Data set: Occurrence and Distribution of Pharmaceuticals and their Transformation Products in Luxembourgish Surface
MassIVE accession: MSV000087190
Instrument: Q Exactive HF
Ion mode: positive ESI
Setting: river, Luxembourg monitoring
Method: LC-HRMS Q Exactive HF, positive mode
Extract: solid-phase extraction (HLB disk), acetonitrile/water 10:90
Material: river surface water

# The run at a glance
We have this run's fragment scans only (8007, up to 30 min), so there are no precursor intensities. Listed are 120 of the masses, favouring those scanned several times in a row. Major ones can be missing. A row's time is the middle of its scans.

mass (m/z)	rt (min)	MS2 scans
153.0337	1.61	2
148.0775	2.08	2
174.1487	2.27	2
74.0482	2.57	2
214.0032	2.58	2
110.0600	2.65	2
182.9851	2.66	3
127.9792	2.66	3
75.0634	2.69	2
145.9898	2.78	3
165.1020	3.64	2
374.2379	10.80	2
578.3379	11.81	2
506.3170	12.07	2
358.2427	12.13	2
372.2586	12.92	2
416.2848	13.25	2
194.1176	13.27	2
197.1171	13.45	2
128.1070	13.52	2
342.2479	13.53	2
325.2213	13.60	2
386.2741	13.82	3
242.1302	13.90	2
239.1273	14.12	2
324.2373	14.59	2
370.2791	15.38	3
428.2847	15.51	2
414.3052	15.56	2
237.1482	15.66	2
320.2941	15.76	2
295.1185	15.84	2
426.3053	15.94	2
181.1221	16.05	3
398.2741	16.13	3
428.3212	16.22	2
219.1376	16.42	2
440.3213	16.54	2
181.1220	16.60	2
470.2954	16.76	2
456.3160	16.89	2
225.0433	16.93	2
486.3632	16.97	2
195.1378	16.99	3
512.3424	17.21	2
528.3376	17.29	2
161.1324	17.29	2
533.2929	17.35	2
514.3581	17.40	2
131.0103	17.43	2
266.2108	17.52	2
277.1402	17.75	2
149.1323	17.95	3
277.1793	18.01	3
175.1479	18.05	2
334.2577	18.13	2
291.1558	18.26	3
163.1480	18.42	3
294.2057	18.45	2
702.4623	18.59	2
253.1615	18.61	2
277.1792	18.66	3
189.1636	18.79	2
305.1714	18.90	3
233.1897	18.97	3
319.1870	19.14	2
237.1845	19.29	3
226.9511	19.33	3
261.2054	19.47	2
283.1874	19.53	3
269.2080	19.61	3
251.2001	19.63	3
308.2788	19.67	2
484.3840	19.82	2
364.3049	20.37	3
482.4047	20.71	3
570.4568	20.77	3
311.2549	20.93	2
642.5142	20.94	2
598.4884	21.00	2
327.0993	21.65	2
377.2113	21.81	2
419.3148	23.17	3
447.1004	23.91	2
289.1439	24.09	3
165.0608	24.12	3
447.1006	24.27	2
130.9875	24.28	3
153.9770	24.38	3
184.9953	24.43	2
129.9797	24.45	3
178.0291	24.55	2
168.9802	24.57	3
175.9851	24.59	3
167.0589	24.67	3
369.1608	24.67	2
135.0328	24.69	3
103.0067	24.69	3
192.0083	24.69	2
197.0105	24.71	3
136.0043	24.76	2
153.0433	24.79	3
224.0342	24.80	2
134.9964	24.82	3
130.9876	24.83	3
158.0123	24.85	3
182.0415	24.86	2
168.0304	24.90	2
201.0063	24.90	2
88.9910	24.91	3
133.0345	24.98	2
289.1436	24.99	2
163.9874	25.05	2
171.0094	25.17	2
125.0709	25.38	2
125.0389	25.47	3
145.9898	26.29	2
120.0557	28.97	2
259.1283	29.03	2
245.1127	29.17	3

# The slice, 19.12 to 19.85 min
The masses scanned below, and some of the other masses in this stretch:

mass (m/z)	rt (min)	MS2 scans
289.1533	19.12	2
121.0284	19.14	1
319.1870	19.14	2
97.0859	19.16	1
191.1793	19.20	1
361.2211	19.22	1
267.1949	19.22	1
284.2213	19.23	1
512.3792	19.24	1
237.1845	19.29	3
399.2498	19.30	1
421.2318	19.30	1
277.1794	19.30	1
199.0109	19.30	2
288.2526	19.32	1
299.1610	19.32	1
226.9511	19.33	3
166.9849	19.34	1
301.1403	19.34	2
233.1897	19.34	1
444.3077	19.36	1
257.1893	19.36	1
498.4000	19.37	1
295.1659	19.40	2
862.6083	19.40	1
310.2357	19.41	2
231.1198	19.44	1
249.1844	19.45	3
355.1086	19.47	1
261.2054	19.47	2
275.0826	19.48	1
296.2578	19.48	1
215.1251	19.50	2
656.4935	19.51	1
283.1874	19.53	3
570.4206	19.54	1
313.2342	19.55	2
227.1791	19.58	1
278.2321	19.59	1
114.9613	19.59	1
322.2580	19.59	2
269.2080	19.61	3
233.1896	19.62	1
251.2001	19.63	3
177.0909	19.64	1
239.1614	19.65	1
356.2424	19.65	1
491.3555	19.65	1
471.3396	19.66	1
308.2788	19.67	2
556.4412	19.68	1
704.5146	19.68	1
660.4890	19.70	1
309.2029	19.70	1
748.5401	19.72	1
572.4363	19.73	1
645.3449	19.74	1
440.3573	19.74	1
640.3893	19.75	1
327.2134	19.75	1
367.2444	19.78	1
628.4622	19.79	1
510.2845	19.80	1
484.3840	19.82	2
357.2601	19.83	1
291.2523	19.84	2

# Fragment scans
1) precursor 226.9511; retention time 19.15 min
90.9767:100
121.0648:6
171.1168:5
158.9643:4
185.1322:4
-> Likely salt cluster ion.

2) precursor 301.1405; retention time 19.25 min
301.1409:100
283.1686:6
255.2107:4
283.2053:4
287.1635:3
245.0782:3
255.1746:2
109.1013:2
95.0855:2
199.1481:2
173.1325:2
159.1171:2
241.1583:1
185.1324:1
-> Ion formula probably C16H22NaO4+. This scan alone may not settle the call.
Peak formulas, by exact mass:
- m/z 95.0855 C7H11+
- m/z 109.1013 C8H13+
- m/z 159.1171 C12H15+
- m/z 173.1325 C13H17+
- m/z 185.1324 C14H17+
- m/z 199.1481 C15H19+
- m/z 245.0782 C12H14NaO4+ (loss of C4H8)
- m/z 301.1409 C16H22NaO4+ (precursor)
Structure candidates for C16H22O4 [M+Na]+, most likely first:
- Dibutyl phthalate, CCCCOC(=O)c1ccccc1C(=O)OCCCC (0.28)
- Di-tert-butyl phthalate, CC(C)(C)OC(=O)c1ccccc1C(=O)OC(C)(C)C (0.06)
- Diisobutyl phthalate, CC(C)COC(=O)c1ccccc1C(=O)OCC(C)C (0.06)
- other (0.60)

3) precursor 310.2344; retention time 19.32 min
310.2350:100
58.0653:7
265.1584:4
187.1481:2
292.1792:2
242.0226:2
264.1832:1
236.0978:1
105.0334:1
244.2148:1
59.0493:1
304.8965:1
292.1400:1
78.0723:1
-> Ion formula C16H33NNaO3+; adduct and structure open. Another ion of the same compound would help confirm this.

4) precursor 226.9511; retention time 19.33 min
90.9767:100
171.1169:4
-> Likely salt cluster ion.

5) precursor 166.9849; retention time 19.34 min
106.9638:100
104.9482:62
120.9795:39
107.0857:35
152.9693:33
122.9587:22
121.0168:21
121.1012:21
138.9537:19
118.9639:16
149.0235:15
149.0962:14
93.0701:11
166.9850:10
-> Likely inorganic or metal-containing ion.

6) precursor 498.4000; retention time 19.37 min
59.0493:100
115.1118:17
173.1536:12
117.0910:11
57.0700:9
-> C25H56NO8+; most likely C25H52O8 as [M+NH4]+. No structure assigned. Class: Organooxygen compounds.
Peak formulas, by exact mass:
- m/z 57.0700 C4H9+
- m/z 59.0493 C3H7O+
- m/z 115.1118 C7H15O+
- m/z 117.0910 C6H13O2+
- m/z 173.1536 C10H21O2+
Structure candidates for C25H52O8 [M+NH4]+, most likely first:
- CCCCOCC(C)OCC(C)OCC(C)OCC(C)OCC(C)OCC(C)OCC(C)O (0.36)
- CCCCOC(C)COC(C)COC(C)COC(C)COC(C)COC(C)COC(C)CO (0.07)
- CCC(C)OCC(C)OCC(C)OCC(C)OCC(C)OCC(C)OCC(C)OCC(C)O (0.05)
- CC(C)COC(C)COC(C)COC(C)COC(C)COC(C)COC(C)COC(C)CO (0.04)
- other (0.48)

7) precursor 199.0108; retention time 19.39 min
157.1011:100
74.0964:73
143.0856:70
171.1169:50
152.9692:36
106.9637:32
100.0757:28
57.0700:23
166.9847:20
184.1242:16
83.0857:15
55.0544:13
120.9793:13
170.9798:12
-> Probably not a sample metabolite as such: nickel adduct ion, NiC4H13O5+.

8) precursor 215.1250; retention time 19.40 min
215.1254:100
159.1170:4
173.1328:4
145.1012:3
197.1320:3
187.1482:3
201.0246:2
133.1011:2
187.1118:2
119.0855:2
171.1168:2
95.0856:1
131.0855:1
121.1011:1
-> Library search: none. No formula scored well.

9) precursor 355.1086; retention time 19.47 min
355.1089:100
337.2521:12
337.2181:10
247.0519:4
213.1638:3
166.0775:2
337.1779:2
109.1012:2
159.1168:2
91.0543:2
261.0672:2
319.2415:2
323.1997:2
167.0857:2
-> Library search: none. No formula scored well. Small ions: 159.1168 C12H15+, 109.1012 C8H13+, 91.0543 C7H7+. Commonly read as 91.0543 (benzyl or tropylium), though other structures fit.

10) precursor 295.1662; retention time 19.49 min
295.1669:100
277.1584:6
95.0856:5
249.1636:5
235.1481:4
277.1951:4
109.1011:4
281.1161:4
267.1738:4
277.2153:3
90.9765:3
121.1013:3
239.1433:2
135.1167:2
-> Ion formula C18H24NaO2+; adduct and structure open. Another ion of the same compound would help confirm this.
Peak formulas, by exact mass:
- m/z 95.0856 C7H11+
- m/z 109.1011 C8H13+
- m/z 121.1013 C9H13+
- m/z 135.1167 C10H15+
- m/z 235.1481 C18H19+
- m/z 239.1433 C17H19O+
- m/z 267.1738 C17H24NaO+ (loss of CO)
- m/z 277.1584 C18H22NaO+ (loss of H2O)
- m/z 295.1669 C18H24NaO2+ (precursor)

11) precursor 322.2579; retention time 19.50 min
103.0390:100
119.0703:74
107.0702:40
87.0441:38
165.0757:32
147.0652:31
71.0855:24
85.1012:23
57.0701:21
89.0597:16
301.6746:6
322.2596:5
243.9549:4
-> C16H36NO5+; most likely C16H32O5 as [M+NH4]+. No structure assigned.
Peak formulas, by exact mass:
- m/z 57.0701 C4H9+
- m/z 71.0855 C5H11+
- m/z 85.1012 C6H13+
- m/z 87.0441 C4H7O2+
- m/z 89.0597 C4H9O2+
- m/z 103.0390 C4H7O3+
- m/z 107.0702 C4H11O3+
- m/z 119.0703 C5H11O3+
- m/z 147.0652 C6H11O4+
- m/z 165.0757 C6H13O5+
- m/z 322.2596 C16H36NO5+ (precursor)
Structure candidates for C16H32O5 [M+NH4]+, most likely first:
- 2-[2-(2-decoxyethoxy)ethoxy]acetic acid, CCCCCCCCCCOCCOCCOCC(=O)O (in silico) (0.13)
- other (0.87)

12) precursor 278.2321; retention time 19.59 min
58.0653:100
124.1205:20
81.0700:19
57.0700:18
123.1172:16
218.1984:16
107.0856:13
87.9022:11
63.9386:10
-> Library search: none. Candidate ion formulas, none certain: C14H32NO4+ 0.35. Small ions: 58.0653 C3H8N+, 57.0700 C4H9+.

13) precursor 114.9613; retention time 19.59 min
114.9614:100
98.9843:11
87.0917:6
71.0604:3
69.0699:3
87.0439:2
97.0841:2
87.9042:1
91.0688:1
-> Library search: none. No formula scored well.

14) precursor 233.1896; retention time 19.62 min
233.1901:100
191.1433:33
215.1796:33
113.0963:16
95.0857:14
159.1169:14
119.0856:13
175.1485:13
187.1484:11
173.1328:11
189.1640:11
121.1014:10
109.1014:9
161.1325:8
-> Ion formula C16H25O+; adduct and structure open.
Peak formulas, by exact mass:
- m/z 95.0857 C7H11+
- m/z 109.1014 C8H13+
- m/z 113.0963 C7H13O+
- m/z 119.0856 C9H11+
- m/z 121.1014 C9H13+
- m/z 159.1169 C12H15+ (loss of C4H10O)
- m/z 161.1325 C12H17+ (loss of C4H8O)
- m/z 173.1328 C13H17+ (loss of C3H8O)
- m/z 175.1485 C13H19+ (loss of C3H6O)
- m/z 187.1484 C14H19+ (loss of C2H6O)
- m/z 189.1640 C14H21+ (loss of C2H4O)
- m/z 191.1433 C13H19O+ (loss of C3H6)
- m/z 215.1796 C16H23+ (loss of H2O)
- m/z 233.1901 C16H25O+ (precursor)

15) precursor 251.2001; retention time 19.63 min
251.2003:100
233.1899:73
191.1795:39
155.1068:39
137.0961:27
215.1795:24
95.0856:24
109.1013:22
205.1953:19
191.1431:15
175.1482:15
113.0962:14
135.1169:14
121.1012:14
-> Ion formula C16H27O2+; adduct and structure open.
Peak formulas, by exact mass:
- m/z 95.0856 C7H11+
- m/z 109.1013 C8H13+
- m/z 113.0962 C7H13O+
- m/z 121.1012 C9H13+
- m/z 135.1169 C10H15+
- m/z 137.0961 C9H13O+
- m/z 155.1068 C9H15O2+ (loss of C7H12)
- m/z 175.1482 C13H19+ (loss of C3H8O2)
- m/z 191.1431 C13H19O+ (loss of C3H8O)
- m/z 191.1795 C14H23+ (loss of C2H4O2)
- m/z 205.1953 C15H25+ (loss of CH2O2)
- m/z 215.1795 C16H23+ (loss of 2 H2O)
- m/z 233.1899 C16H25O+ (loss of H2O)
- m/z 251.2003 C16H27O2+ (precursor)

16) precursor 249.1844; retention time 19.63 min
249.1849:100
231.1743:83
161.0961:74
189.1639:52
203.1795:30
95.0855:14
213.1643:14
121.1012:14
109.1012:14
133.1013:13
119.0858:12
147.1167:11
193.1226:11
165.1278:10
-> Ion formula C16H25O2+; adduct and structure open.
Peak formulas, by exact mass:
- m/z 95.0855 C7H11+
- m/z 109.1012 C8H13+
- m/z 119.0858 C9H11+
- m/z 121.1012 C9H13+
- m/z 133.1013 C10H13+
- m/z 147.1167 C11H15+
- m/z 161.0961 C11H13O+ (loss of C5H12O)
- m/z 165.1278 C11H17O+ (loss of C5H8O)
- m/z 189.1639 C14H21+ (loss of C2H4O2)
- m/z 193.1226 C12H17O2+ (loss of C4H8)
- m/z 203.1795 C15H23+ (loss of CH2O2)
- m/z 213.1643 C16H21+ (loss of 2 H2O)
- m/z 231.1743 C16H23O+ (loss of H2O)
- m/z 249.1849 C16H25O2+ (precursor)

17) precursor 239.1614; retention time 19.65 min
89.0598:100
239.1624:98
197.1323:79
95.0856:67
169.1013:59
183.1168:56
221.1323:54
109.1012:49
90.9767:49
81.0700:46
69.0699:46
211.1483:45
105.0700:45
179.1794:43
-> Ion formula probably C12H24NaO3+. The call may need more than this one scan.

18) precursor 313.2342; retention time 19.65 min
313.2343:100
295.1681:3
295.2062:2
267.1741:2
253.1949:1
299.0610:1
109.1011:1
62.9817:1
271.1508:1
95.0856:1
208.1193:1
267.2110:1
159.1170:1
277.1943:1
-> Ion formula C16H34NaO4+; adduct and structure open. Another ion of the same compound would help confirm this.

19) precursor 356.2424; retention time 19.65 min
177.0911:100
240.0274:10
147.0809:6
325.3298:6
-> Likely Piperonyl butoxide, CCCCOCCOCCOCc1cc2c(cc1CCC)OCO2 (C19H30O5, [M+NH4]+). Class: Benzodioxoles.
Peak formulas, by exact mass:
- m/z 147.0809 C10H11O+
- m/z 177.0911 C11H13O2+
Structure candidates for C19H30O5 [M+NH4]+, most likely first:
- Piperonyl butoxide, CCCCOCCOCCOCc1cc2c(cc1CCC)OCO2 (0.85)
- other (0.15)

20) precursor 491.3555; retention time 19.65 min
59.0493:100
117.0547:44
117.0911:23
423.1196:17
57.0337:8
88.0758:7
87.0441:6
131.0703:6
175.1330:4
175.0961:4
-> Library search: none. Candidate ion formulas, none certain: C26H51O8+ 0.15. Small ions: 117.0547 C5H9O3+, 88.0758 C4H10NO+, 87.0441 C4H7O2+, 59.0493 C3H7O+, 57.0337 C3H5O+.

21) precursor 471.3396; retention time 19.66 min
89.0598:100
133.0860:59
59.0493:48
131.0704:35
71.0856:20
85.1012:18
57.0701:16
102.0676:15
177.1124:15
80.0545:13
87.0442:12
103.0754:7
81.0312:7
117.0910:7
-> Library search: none. No formula scored well. Small ions: 89.0598 C4H9O2+, 87.0442 C4H7O2+, 85.1012 C6H13+, 71.0856 C5H11+, 59.0493 C3H7O+, 57.0701 C4H9+. Commonly read as 89.0598 (polyethylene glycol unit), though other structures fit.

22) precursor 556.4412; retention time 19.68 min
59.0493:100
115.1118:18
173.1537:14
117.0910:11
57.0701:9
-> C28H62NO9+; most likely C28H58O9 as [M+NH4]+. No structure assigned. Class: Organooxygen compounds.
Peak formulas, by exact mass:
- m/z 57.0701 C4H9+
- m/z 59.0493 C3H7O+
- m/z 115.1118 C7H15O+
- m/z 117.0910 C6H13O2+
- m/z 173.1537 C10H21O2+
Structure candidates for C28H58O9 [M+NH4]+, most likely first:
- CCCCOCC(C)OCC(C)OCC(C)OCC(C)OCC(C)OCC(C)OCC(C)OCC(C)O (0.49)
- CCCCOC(C)COC(C)COC(C)COC(C)COC(C)COC(C)COC(C)COC(C)CO (0.08)
- other (0.43)

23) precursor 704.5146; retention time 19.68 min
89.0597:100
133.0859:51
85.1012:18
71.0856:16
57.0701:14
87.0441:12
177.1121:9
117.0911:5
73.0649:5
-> [M+NH4]+ of C34H70O13; a weak lead is CCCCCCCCCCOCCOCCOCCOCCOCCOCCOCCOCCOCCOCCOCCOCCO or something close to it. Class: Organooxygen compounds.
Peak formulas, by exact mass:
- m/z 57.0701 C4H9+
- m/z 71.0856 C5H11+
- m/z 73.0649 C4H9O+
- m/z 85.1012 C6H13+
- m/z 87.0441 C4H7O2+
- m/z 89.0597 C4H9O2+
- m/z 117.0911 C6H13O2+
- m/z 133.0859 C6H13O3+
- m/z 177.1121 C8H17O4+

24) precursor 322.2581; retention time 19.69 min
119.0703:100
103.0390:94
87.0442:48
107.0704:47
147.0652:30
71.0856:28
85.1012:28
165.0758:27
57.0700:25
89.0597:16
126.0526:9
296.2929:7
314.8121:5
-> C16H36NO5+; most likely C16H32O5 as [M+NH4]+. No structure assigned.
Peak formulas, by exact mass:
- m/z 57.0700 C4H9+
- m/z 71.0856 C5H11+
- m/z 85.1012 C6H13+
- m/z 87.0442 C4H7O2+
- m/z 89.0597 C4H9O2+
- m/z 103.0390 C4H7O3+
- m/z 107.0704 C4H11O3+
- m/z 119.0703 C5H11O3+
- m/z 147.0652 C6H11O4+
- m/z 165.0758 C6H13O5+
Structure candidates for C16H32O5 [M+NH4]+, most likely first:
- 2-[2-(2-decoxyethoxy)ethoxy]acetic acid, CCCCCCCCCCOCCOCCOCC(=O)O (in silico) (0.13)
- other (0.87)

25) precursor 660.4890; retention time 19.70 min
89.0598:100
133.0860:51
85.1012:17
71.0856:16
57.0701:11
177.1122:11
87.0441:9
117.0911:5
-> [M+NH4]+ of C32H66O12; a weak lead is CCCCCCCCCCOCCOCCOCCOCCOCCOCCOCCOCCOCCOCCOCCO or something close to it. Class: Organooxygen compounds.
Peak formulas, by exact mass:
- m/z 57.0701 C4H9+
- m/z 71.0856 C5H11+
- m/z 85.1012 C6H13+
- m/z 87.0441 C4H7O2+
- m/z 89.0598 C4H9O2+
- m/z 117.0911 C6H13O2+
- m/z 133.0860 C6H13O3+
- m/z 177.1122 C8H17O4+

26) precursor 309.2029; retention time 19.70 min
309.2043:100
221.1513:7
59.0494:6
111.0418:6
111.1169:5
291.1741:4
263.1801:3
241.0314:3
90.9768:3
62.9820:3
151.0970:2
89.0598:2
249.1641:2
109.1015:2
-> Ion formula probably C16H30NaO4+.
Peak formulas, by exact mass:
- m/z 59.0494 C3H7O+
- m/z 109.1015 C8H13+
- m/z 111.0418 C4H8NaO2+
- m/z 111.1169 C8H15+
- m/z 151.0970 C6H15O4+
- m/z 221.1513 C12H22NaO2+ (loss of C4H8O2)
- m/z 309.2043 C16H30NaO4+ (precursor)
Structure candidates for C16H30O4 [M+Na]+, most likely first:
- 2,2,4-Trimethyl-1,3-pentadienol diisobutyrate, CC(C)C(=O)OCC(C)(C)C(OC(=O)C(C)C)C(C)C (0.26)
- CCCC(=O)OC(C(C)COC(=O)C(C)C)C(C)(C)C (in silico) (0.03)
- other (0.71)

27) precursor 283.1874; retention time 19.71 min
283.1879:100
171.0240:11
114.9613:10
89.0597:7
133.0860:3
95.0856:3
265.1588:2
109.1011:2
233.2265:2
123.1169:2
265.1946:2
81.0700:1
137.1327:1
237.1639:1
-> Ion formula probably C14H28NaO4+. The call may need more than this one scan.

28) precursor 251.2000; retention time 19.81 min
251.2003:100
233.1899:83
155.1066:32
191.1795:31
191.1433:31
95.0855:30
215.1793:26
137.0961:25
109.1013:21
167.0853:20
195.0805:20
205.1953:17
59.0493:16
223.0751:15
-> C16H27O2+; most likely C16H26O2 as [M+H]+. No structure assigned.
Peak formulas, by exact mass:
- m/z 59.0493 C3H7O+
- m/z 95.0855 C7H11+
- m/z 109.1013 C8H13+
- m/z 137.0961 C9H13O+
- m/z 155.1066 C9H15O2+ (loss of C7H12)
- m/z 191.1433 C13H19O+ (loss of C3H8O)
- m/z 191.1795 C14H23+ (loss of C2H4O2)
- m/z 205.1953 C15H25+ (loss of CH2O2)
- m/z 215.1793 C16H23+ (loss of 2 H2O)
- m/z 233.1899 C16H25O+ (loss of H2O)
- m/z 251.2003 C16H27O2+ (precursor)
Structure candidates for C16H26O2 [M+H]+, most likely first:
- Sclareolide, CC1(C)CCCC2(C)C1CCC1(C)OC(=O)CC12 (0.39)
- CC1CCC2C(C)(C)CCCC23CC(=O)OC13C (0.08)
- CC1CCCC2(C)C1CCC(C)C21CCC(=O)O1 (0.04)
- other (0.49)

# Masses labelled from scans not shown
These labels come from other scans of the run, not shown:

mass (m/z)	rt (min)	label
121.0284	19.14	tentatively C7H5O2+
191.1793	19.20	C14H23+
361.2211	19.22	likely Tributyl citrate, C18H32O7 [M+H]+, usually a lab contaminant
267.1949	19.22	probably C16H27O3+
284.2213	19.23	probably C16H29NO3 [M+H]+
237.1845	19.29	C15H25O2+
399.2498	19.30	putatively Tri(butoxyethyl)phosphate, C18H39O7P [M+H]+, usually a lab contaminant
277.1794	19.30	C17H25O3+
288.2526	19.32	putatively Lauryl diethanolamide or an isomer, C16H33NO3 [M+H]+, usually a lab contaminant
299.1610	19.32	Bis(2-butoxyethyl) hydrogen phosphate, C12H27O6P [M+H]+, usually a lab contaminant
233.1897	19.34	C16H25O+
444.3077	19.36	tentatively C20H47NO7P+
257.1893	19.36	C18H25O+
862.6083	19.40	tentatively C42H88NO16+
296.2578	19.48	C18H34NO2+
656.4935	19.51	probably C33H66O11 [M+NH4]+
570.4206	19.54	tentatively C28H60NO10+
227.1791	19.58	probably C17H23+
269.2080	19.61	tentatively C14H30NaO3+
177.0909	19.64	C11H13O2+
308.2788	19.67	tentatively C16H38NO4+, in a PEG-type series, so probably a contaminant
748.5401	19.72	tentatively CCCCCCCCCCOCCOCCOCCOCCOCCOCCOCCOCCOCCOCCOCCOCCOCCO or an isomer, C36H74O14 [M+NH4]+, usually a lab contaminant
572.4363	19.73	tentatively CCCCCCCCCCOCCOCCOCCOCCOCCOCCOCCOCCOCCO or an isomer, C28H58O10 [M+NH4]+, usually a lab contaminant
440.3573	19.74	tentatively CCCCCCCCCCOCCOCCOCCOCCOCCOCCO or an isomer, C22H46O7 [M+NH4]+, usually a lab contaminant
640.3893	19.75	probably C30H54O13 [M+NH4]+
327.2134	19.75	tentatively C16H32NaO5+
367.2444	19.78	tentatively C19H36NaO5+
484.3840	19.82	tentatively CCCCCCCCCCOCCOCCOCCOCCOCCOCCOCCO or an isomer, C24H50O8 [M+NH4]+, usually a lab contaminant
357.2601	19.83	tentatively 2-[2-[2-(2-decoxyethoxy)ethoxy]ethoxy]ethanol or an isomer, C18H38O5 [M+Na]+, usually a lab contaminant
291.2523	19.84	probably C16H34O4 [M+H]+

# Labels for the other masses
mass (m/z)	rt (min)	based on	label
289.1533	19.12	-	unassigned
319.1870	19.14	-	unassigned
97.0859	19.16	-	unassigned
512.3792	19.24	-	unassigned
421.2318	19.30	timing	probably [M+Na]+ of the molecule that gives 399.2498 (putatively Tri(butoxyethyl)phosphate), usually a lab contaminant
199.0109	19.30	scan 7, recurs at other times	probably a nickel adduct ion (perhaps background, or a peak's tail)
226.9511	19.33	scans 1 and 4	probably a salt cluster ion
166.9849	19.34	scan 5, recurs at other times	probably an inorganic or metal-containing ion (perhaps background, or a peak's tail)
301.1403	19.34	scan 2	tentatively C16H22NaO4+
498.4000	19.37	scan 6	probably C25H52O8 [M+NH4]+
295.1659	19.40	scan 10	probably C18H24NaO2+
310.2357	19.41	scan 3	probably C16H33NNaO3+
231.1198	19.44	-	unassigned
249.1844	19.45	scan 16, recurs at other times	C16H25O2+ (perhaps background, or a peak's tail)
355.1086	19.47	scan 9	unassigned
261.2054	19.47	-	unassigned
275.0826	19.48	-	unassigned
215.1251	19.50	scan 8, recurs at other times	unassigned (perhaps background, or a peak's tail)
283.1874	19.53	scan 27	tentatively C14H28NaO4+
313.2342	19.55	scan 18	probably C16H34NaO4+
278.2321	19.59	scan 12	unassigned
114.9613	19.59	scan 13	unassigned
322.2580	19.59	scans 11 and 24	probably C16H32O5 [M+NH4]+
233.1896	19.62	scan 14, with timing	probably [M+H-H2O]+ of the molecule that gives 251.2001 (C16H26O2)
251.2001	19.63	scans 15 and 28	probably C16H26O2 [M+H]+
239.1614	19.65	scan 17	tentatively C12H24NaO3+
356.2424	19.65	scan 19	likely Piperonyl butoxide, C19H30O5 [M+NH4]+
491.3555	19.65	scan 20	unassigned
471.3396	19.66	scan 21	unassigned
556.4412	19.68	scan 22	probably C28H58O9 [M+NH4]+, in a PEG-type series, so probably a contaminant
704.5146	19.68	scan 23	tentatively CCCCCCCCCCOCCOCCOCCOCCOCCOCCOCCOCCOCCOCCOCCOCCO or an isomer, C34H70O13 [M+NH4]+, usually a lab contaminant
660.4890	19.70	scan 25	tentatively CCCCCCCCCCOCCOCCOCCOCCOCCOCCOCCOCCOCCOCCOCCO or an isomer, C32H66O12 [M+NH4]+, usually a lab contaminant
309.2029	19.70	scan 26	tentatively C16H30NaO4+
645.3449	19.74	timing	probably [M+Na]+ of the molecule that gives 640.3893 (C30H54O13)
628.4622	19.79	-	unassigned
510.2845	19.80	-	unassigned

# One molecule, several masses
- At 19.30 min, 2 masses probably come from one molecule, putatively Tri(butoxyethyl)phosphate (C18H39O7P), usually a lab contaminant: 399.2498 [M+H]+ and 421.2318 [M+Na]+.
- At 19.63 min, 2 masses probably come from one molecule, C16H26O2: 251.2001 [M+H]+ and 233.1896 [M+H-H2O]+.
- At 19.75 min, 2 masses probably come from one molecule, C30H54O13: 640.3893 [M+NH4]+ and 645.3449 [M+Na]+.